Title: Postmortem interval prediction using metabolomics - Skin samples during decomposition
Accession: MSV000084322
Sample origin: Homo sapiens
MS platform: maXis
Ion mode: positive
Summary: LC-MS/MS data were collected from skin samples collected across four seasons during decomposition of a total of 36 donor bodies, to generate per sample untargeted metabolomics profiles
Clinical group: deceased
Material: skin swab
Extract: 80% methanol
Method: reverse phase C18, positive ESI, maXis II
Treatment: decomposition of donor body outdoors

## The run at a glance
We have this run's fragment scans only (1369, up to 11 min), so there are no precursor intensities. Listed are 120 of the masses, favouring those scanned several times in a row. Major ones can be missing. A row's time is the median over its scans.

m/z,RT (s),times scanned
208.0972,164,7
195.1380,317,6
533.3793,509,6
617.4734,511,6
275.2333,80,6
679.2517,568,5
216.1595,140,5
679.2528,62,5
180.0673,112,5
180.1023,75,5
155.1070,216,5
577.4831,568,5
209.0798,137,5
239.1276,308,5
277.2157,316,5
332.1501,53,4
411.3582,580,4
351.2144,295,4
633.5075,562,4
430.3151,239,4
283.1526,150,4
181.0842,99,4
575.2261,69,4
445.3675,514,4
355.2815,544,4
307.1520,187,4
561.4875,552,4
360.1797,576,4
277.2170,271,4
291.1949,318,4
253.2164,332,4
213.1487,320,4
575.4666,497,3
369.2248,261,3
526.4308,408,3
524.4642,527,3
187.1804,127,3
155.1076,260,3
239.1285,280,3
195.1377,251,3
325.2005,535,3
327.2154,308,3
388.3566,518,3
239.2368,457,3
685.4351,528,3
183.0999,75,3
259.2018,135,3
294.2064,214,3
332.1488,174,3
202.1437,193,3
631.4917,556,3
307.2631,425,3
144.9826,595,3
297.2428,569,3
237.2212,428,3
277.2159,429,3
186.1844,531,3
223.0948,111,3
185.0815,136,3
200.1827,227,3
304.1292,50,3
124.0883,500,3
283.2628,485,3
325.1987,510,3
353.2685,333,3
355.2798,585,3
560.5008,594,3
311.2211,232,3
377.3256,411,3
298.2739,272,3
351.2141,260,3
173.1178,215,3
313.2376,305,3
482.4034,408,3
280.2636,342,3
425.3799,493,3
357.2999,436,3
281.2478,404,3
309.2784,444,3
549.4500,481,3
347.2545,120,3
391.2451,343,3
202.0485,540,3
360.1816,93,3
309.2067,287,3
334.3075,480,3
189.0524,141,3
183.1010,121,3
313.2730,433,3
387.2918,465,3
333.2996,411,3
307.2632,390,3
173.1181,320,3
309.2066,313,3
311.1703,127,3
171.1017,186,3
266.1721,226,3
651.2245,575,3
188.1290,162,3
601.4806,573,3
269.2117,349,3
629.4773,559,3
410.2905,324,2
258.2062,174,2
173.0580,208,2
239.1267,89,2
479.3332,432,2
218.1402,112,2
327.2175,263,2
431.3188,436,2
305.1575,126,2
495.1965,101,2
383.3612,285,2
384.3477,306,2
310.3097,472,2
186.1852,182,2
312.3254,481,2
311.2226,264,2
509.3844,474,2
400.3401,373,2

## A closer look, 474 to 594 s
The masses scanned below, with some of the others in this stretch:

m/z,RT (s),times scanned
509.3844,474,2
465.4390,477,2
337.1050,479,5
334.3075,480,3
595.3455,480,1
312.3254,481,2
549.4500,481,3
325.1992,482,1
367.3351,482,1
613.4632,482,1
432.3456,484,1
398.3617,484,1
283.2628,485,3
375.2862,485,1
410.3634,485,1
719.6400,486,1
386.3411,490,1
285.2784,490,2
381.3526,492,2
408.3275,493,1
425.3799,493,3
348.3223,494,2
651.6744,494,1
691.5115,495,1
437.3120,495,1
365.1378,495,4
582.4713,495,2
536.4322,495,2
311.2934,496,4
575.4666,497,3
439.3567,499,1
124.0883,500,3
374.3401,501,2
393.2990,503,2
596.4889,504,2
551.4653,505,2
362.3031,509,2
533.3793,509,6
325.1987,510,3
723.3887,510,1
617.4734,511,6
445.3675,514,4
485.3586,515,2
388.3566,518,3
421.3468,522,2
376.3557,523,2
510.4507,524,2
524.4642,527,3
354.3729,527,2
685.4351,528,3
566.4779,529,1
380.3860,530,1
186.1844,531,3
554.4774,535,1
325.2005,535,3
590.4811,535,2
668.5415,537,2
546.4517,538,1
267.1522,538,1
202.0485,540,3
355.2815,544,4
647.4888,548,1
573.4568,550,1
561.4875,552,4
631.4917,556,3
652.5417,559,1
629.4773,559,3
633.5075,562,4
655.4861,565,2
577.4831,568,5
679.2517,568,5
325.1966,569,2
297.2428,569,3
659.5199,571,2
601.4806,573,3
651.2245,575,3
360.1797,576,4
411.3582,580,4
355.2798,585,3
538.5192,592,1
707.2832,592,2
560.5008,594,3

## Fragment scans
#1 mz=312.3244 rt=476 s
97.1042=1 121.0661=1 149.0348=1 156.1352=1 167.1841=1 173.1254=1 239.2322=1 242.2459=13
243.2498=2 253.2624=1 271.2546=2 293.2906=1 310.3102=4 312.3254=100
Tentatively amylamine-C15:0, CCCCCCCCCCCCCCC(=O)NCCCCC or a related isomer (C20H41NO, [M+H]+).
Candidates for C20H41NO [M+H]+, with the chance of each: amylamine-C15:0, CCCCCCCCCCCCCCC(=O)NCCCCC, p=0.31; other, p=0.69
Assigned peaks: 312.3254 precursor; 242.2459 C15H32NO+

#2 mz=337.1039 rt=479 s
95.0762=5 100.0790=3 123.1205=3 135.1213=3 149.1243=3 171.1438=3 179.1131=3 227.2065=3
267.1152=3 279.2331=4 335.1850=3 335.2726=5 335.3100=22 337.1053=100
The ion is C18H18NaO5+. This ion alone may not settle the call.

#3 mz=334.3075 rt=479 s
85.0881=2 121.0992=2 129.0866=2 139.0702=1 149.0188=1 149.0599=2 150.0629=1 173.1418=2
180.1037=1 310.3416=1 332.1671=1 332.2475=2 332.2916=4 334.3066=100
Elutes with scan 1, and together they fit one molecule, C20H41NO, as [M+H]+ there and [M+Na]+ here. So this ion is probably C20H41NNaO+.

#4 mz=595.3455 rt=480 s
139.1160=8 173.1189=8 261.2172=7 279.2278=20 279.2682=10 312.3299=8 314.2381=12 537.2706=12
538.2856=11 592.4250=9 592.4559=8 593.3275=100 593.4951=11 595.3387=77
Best ion formula, uncertain: C30H52NaO10+. This ion alone may not settle the call.

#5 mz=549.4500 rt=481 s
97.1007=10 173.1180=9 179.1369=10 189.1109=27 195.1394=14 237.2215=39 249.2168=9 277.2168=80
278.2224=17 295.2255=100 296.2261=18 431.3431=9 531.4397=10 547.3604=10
Candidate ion formulas, none certain: C29H61N2O7+, score 0.23. Low-mass fragments fit 97.1007 C7H13+.

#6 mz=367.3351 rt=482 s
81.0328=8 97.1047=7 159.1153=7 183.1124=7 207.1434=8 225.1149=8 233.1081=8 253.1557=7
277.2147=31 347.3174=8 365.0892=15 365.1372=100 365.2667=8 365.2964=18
Best ion formula, uncertain: C27H43+. A better scan would help confirm this. Some main peaks are unassigned, so the spectrum may be mixed.

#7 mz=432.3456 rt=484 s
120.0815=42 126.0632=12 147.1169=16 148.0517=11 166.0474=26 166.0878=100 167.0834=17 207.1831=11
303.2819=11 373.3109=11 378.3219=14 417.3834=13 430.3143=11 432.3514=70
The ion is C27H46NO3+.
Assigned peaks: 432.3514 precursor; 373.3109 C25H41O2+; 166.0878 C9H12NO2+; 147.1169 C11H15+; 120.0815 C8H10N+

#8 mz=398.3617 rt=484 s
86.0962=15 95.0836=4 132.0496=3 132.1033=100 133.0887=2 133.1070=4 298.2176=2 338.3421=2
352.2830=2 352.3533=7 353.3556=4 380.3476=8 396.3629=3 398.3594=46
Best ion formula, uncertain: C24H48NO3+. A better scan would help confirm this.
Assigned peaks: 398.3594 precursor; 132.1033 C6H14NO2+; 86.0962 C5H12N+

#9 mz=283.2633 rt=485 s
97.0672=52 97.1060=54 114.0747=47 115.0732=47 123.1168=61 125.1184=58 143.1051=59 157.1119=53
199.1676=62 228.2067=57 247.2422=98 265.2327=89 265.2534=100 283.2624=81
Best ion formula, uncertain: C18H35O2+.

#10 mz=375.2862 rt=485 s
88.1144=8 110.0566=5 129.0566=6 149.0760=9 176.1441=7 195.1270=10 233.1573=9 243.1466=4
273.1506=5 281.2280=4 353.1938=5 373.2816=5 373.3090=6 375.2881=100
Best ion formula, uncertain: C22H40NaO3+. This ion alone may not settle the call.

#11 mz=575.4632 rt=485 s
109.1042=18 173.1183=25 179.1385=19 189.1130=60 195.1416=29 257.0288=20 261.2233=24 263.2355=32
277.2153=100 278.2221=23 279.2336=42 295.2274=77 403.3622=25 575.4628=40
Best ion formula, uncertain: C36H63O5+. A better scan would help confirm this.
Assigned peaks: 575.4628 precursor; 295.2274 C18H31O3+; 279.2336 C18H31O2+; 277.2153 C18H29O2+; 263.2355 C18H31O+; 261.2233 C18H29O+; 189.1130 C9H17O4+; 173.1183 C9H17O3+

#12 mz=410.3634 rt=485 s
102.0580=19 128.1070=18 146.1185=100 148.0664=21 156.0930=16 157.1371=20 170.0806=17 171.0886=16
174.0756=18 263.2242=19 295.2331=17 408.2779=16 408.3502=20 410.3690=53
Candidate ion formulas, none certain: C25H48NO3+, score 0.35.

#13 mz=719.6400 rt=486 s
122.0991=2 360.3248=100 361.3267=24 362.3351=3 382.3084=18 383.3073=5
The ion is C48H83N2O2+.
Assigned peaks: 383.3073 C25H39N2O+; 382.3084 C26H40NO+; 360.3248 C24H42NO+

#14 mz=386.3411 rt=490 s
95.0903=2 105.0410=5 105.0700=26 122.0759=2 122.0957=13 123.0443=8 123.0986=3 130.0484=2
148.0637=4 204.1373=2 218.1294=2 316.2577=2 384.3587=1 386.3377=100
Ion C26H44NO+, likely [M+H]+ of C26H43NO; structure open. Class: Fatty Acyls.
Assigned peaks: 386.3377 precursor; 204.1373 C13H18NO+; 122.0957 C8H12N+; 105.0700 C8H9+

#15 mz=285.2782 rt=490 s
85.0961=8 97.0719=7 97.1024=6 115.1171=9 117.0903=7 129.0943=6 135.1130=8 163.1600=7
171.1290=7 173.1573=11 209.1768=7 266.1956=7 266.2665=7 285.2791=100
Best ion formula, uncertain: C18H37O2+. A better scan would help confirm this.

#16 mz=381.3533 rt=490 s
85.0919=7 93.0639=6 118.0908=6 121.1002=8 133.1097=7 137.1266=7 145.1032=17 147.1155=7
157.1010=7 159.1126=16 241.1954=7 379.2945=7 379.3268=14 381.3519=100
Best ion formula, uncertain: C28H45+. A better scan would help confirm this.

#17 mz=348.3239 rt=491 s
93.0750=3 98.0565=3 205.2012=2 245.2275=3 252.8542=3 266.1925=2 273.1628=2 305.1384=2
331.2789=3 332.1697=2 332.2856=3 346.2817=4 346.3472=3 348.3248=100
Best ion formula, uncertain: C21H43NNaO+. This ion alone may not settle the call.

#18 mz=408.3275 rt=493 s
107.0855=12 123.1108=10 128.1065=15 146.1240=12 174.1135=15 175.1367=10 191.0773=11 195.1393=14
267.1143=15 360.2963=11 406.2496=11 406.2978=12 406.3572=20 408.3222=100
Best ion formula, uncertain: C26H43NNaO+. This ion alone may not settle the call.

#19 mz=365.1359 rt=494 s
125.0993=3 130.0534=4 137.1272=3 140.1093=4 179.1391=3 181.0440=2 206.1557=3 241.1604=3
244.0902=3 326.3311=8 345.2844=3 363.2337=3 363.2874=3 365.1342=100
Best ion formula, uncertain: C20H22NaO5+. This ion alone may not settle the call.

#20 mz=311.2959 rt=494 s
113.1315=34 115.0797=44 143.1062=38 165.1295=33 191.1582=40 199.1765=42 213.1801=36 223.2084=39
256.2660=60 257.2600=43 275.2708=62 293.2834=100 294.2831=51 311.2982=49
Best ion formula, uncertain: C20H39O2+. Some main peaks are unassigned, so the spectrum may be mixed.

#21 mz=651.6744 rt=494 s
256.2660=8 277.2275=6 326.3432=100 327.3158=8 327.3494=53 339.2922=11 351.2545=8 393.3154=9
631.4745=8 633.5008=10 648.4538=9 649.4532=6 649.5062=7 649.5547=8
The ion at 326.3432 would be the monomer if this is a proton-bound dimer. Candidate ion formulas, none certain: C42H87N2O2+, score 0.15.

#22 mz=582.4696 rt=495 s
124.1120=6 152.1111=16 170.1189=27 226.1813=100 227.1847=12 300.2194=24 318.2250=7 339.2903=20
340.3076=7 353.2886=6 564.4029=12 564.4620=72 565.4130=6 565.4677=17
Best ion formula, uncertain: C34H64NO6+.
Assigned peaks: 564.4620 C34H62NO5+; 339.2903 C21H39O3+; 300.2194 C16H30NO4+; 226.1813 C13H24NO2+; 170.1189 C9H16NO2+; 124.1120 C8H14N+

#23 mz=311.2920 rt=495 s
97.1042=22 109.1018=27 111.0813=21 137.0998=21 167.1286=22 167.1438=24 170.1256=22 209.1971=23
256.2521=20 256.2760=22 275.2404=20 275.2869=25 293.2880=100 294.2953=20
Best ion formula, uncertain: C20H39O2+. A better scan would help confirm this. Some main peaks are unassigned, so the spectrum may be mixed.

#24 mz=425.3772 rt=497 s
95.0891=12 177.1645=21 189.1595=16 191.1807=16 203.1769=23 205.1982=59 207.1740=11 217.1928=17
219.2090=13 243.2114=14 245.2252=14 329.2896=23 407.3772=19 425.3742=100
The ion is C30H49O+.

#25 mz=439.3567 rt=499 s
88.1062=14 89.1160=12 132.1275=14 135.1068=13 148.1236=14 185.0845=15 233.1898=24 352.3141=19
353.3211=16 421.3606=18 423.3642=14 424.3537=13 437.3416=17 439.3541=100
Best ion formula, uncertain: C30H47O2+.

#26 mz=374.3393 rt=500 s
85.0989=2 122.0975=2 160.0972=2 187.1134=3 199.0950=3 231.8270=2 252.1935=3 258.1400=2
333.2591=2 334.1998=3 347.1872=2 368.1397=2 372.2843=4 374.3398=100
Best ion formula, uncertain: C25H44NO+. A better scan would help confirm this.

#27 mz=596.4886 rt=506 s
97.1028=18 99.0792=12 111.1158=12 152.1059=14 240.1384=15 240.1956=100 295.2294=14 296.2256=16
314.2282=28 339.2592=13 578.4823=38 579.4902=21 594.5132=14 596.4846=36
Precursor loses H2O to 578.4823. Low-mass fragments fit 111.1158 C8H15+, 97.1028 C7H13+.

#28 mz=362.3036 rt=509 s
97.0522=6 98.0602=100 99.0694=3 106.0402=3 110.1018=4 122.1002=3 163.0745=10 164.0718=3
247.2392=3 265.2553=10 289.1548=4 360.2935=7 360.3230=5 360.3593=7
The ion is C23H40NO2+.
Assigned peaks: 265.2553 C18H33O+; 163.0745 C10H11O2+; 98.0602 C5H8NO+

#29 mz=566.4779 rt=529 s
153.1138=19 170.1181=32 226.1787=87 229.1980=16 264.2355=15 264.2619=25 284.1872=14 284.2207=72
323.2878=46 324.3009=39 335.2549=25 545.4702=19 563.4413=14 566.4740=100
Best ion formula, uncertain: C34H64NO5+.

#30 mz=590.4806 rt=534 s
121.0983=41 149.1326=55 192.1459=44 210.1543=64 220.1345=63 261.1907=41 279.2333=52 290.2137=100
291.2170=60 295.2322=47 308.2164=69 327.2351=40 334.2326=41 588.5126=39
Unassigned.

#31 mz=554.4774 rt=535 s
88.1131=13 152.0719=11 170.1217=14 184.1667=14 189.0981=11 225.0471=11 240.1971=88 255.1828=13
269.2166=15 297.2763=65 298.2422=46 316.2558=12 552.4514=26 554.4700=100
Low-mass fragments fit 88.1131 C5H14N+.

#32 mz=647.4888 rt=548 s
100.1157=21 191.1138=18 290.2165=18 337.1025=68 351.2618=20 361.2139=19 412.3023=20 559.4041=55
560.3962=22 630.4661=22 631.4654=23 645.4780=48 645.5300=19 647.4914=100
Precursor loses NH3 to 630.4661.

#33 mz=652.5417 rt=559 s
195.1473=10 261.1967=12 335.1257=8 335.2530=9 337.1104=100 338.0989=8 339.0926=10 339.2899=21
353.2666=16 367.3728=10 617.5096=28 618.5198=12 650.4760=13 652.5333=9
Precursor loses H2O + NH3 to 617.5096.

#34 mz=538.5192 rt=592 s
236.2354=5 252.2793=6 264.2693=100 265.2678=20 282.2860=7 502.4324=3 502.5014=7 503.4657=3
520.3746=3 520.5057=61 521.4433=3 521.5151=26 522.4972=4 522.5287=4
Tentative: Cer 18:1;O2/16:0 (C34H67NO3, [M+H]+).
Assigned peaks: 520.5057 C34H66NO2+; 502.5014 C34H64NO+; 264.2693 C18H34N+

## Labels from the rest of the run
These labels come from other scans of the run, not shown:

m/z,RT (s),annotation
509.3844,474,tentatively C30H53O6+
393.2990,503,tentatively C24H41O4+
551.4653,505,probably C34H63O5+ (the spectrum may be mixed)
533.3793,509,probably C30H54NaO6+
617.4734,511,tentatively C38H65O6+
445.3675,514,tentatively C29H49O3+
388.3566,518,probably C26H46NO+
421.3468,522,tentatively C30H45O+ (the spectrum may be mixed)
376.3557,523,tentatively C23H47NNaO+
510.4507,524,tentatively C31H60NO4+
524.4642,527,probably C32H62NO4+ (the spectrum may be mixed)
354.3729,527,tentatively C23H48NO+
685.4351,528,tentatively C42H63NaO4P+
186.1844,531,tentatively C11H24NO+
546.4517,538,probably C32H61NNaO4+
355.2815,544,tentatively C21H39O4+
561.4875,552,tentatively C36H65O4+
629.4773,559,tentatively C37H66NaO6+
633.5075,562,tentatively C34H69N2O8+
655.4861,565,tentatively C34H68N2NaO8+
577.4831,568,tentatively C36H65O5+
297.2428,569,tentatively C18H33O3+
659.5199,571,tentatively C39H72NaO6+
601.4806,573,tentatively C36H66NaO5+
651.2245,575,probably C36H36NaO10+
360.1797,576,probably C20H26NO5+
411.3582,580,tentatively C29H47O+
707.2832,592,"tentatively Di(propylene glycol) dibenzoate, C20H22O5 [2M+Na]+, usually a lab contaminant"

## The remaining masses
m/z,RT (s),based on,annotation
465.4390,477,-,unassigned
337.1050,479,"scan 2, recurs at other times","probably C18H18NaO5+ (perhaps background, or a peak's tail)"
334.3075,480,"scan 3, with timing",probably [M+Na]+ of the molecule that gives 312.3254 (tentatively amylamine-C15:0 or an isomer)
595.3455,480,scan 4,tentatively C30H52NaO10+
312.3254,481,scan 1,"tentatively amylamine-C15:0 or an isomer, C20H41NO [M+H]+"
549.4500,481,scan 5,unassigned
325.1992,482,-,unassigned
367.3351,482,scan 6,tentatively C27H43+ (the spectrum may be mixed)
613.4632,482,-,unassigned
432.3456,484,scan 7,C27H46NO3+
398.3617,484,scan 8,tentatively C24H48NO3+
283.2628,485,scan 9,tentatively C18H35O2+
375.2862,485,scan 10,tentatively C22H40NaO3+
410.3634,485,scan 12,unassigned
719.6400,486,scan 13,C48H83N2O2+
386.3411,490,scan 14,probably C26H43NO [M+H]+
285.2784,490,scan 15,tentatively C18H37O2+
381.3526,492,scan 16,tentatively C28H45+
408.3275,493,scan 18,tentatively C26H43NNaO+
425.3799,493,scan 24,probably C30H49O+
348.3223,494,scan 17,tentatively C21H43NNaO+
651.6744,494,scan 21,unassigned
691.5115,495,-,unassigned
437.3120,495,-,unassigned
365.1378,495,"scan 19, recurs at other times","tentatively C20H22NaO5+ (perhaps background, or a peak's tail)"
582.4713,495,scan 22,tentatively C34H64NO6+
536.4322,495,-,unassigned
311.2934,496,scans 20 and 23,tentatively C20H39O2+ (the spectrum may be mixed)
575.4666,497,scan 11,tentatively C36H63O5+
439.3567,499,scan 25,tentatively C30H47O2+
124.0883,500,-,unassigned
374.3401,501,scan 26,tentatively C25H44NO+
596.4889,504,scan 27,unassigned
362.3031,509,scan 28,C23H40NO2+
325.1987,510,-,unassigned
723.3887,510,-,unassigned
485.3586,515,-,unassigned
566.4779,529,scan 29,tentatively C34H64NO5+
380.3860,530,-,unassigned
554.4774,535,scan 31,unassigned
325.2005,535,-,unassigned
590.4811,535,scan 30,unassigned
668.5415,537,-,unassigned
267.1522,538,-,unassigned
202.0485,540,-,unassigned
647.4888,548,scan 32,unassigned
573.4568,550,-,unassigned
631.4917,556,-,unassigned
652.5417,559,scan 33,unassigned
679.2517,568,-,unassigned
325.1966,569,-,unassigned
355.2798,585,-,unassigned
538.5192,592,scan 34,"tentatively Cer 18:1;O2/16:0 or an isomer, C34H67NO3 [M+H]+"
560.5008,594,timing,probably [M+Na]+ of the molecule that gives 538.5192 (tentatively Cer 18:1;O2/16:0 or an isomer)

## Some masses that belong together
- At 481 s, 2 masses probably come from one molecule, tentatively amylamine-C15:0 or an isomer (C20H41NO): 312.3254 [M+H]+ and 334.3075 [M+Na]+.
- At 592 s, 2 masses probably come from one molecule, tentatively Cer 18:1;O2/16:0 or an isomer (C34H67NO3): 538.5192 [M+H]+ and 560.5008 [M+Na]+.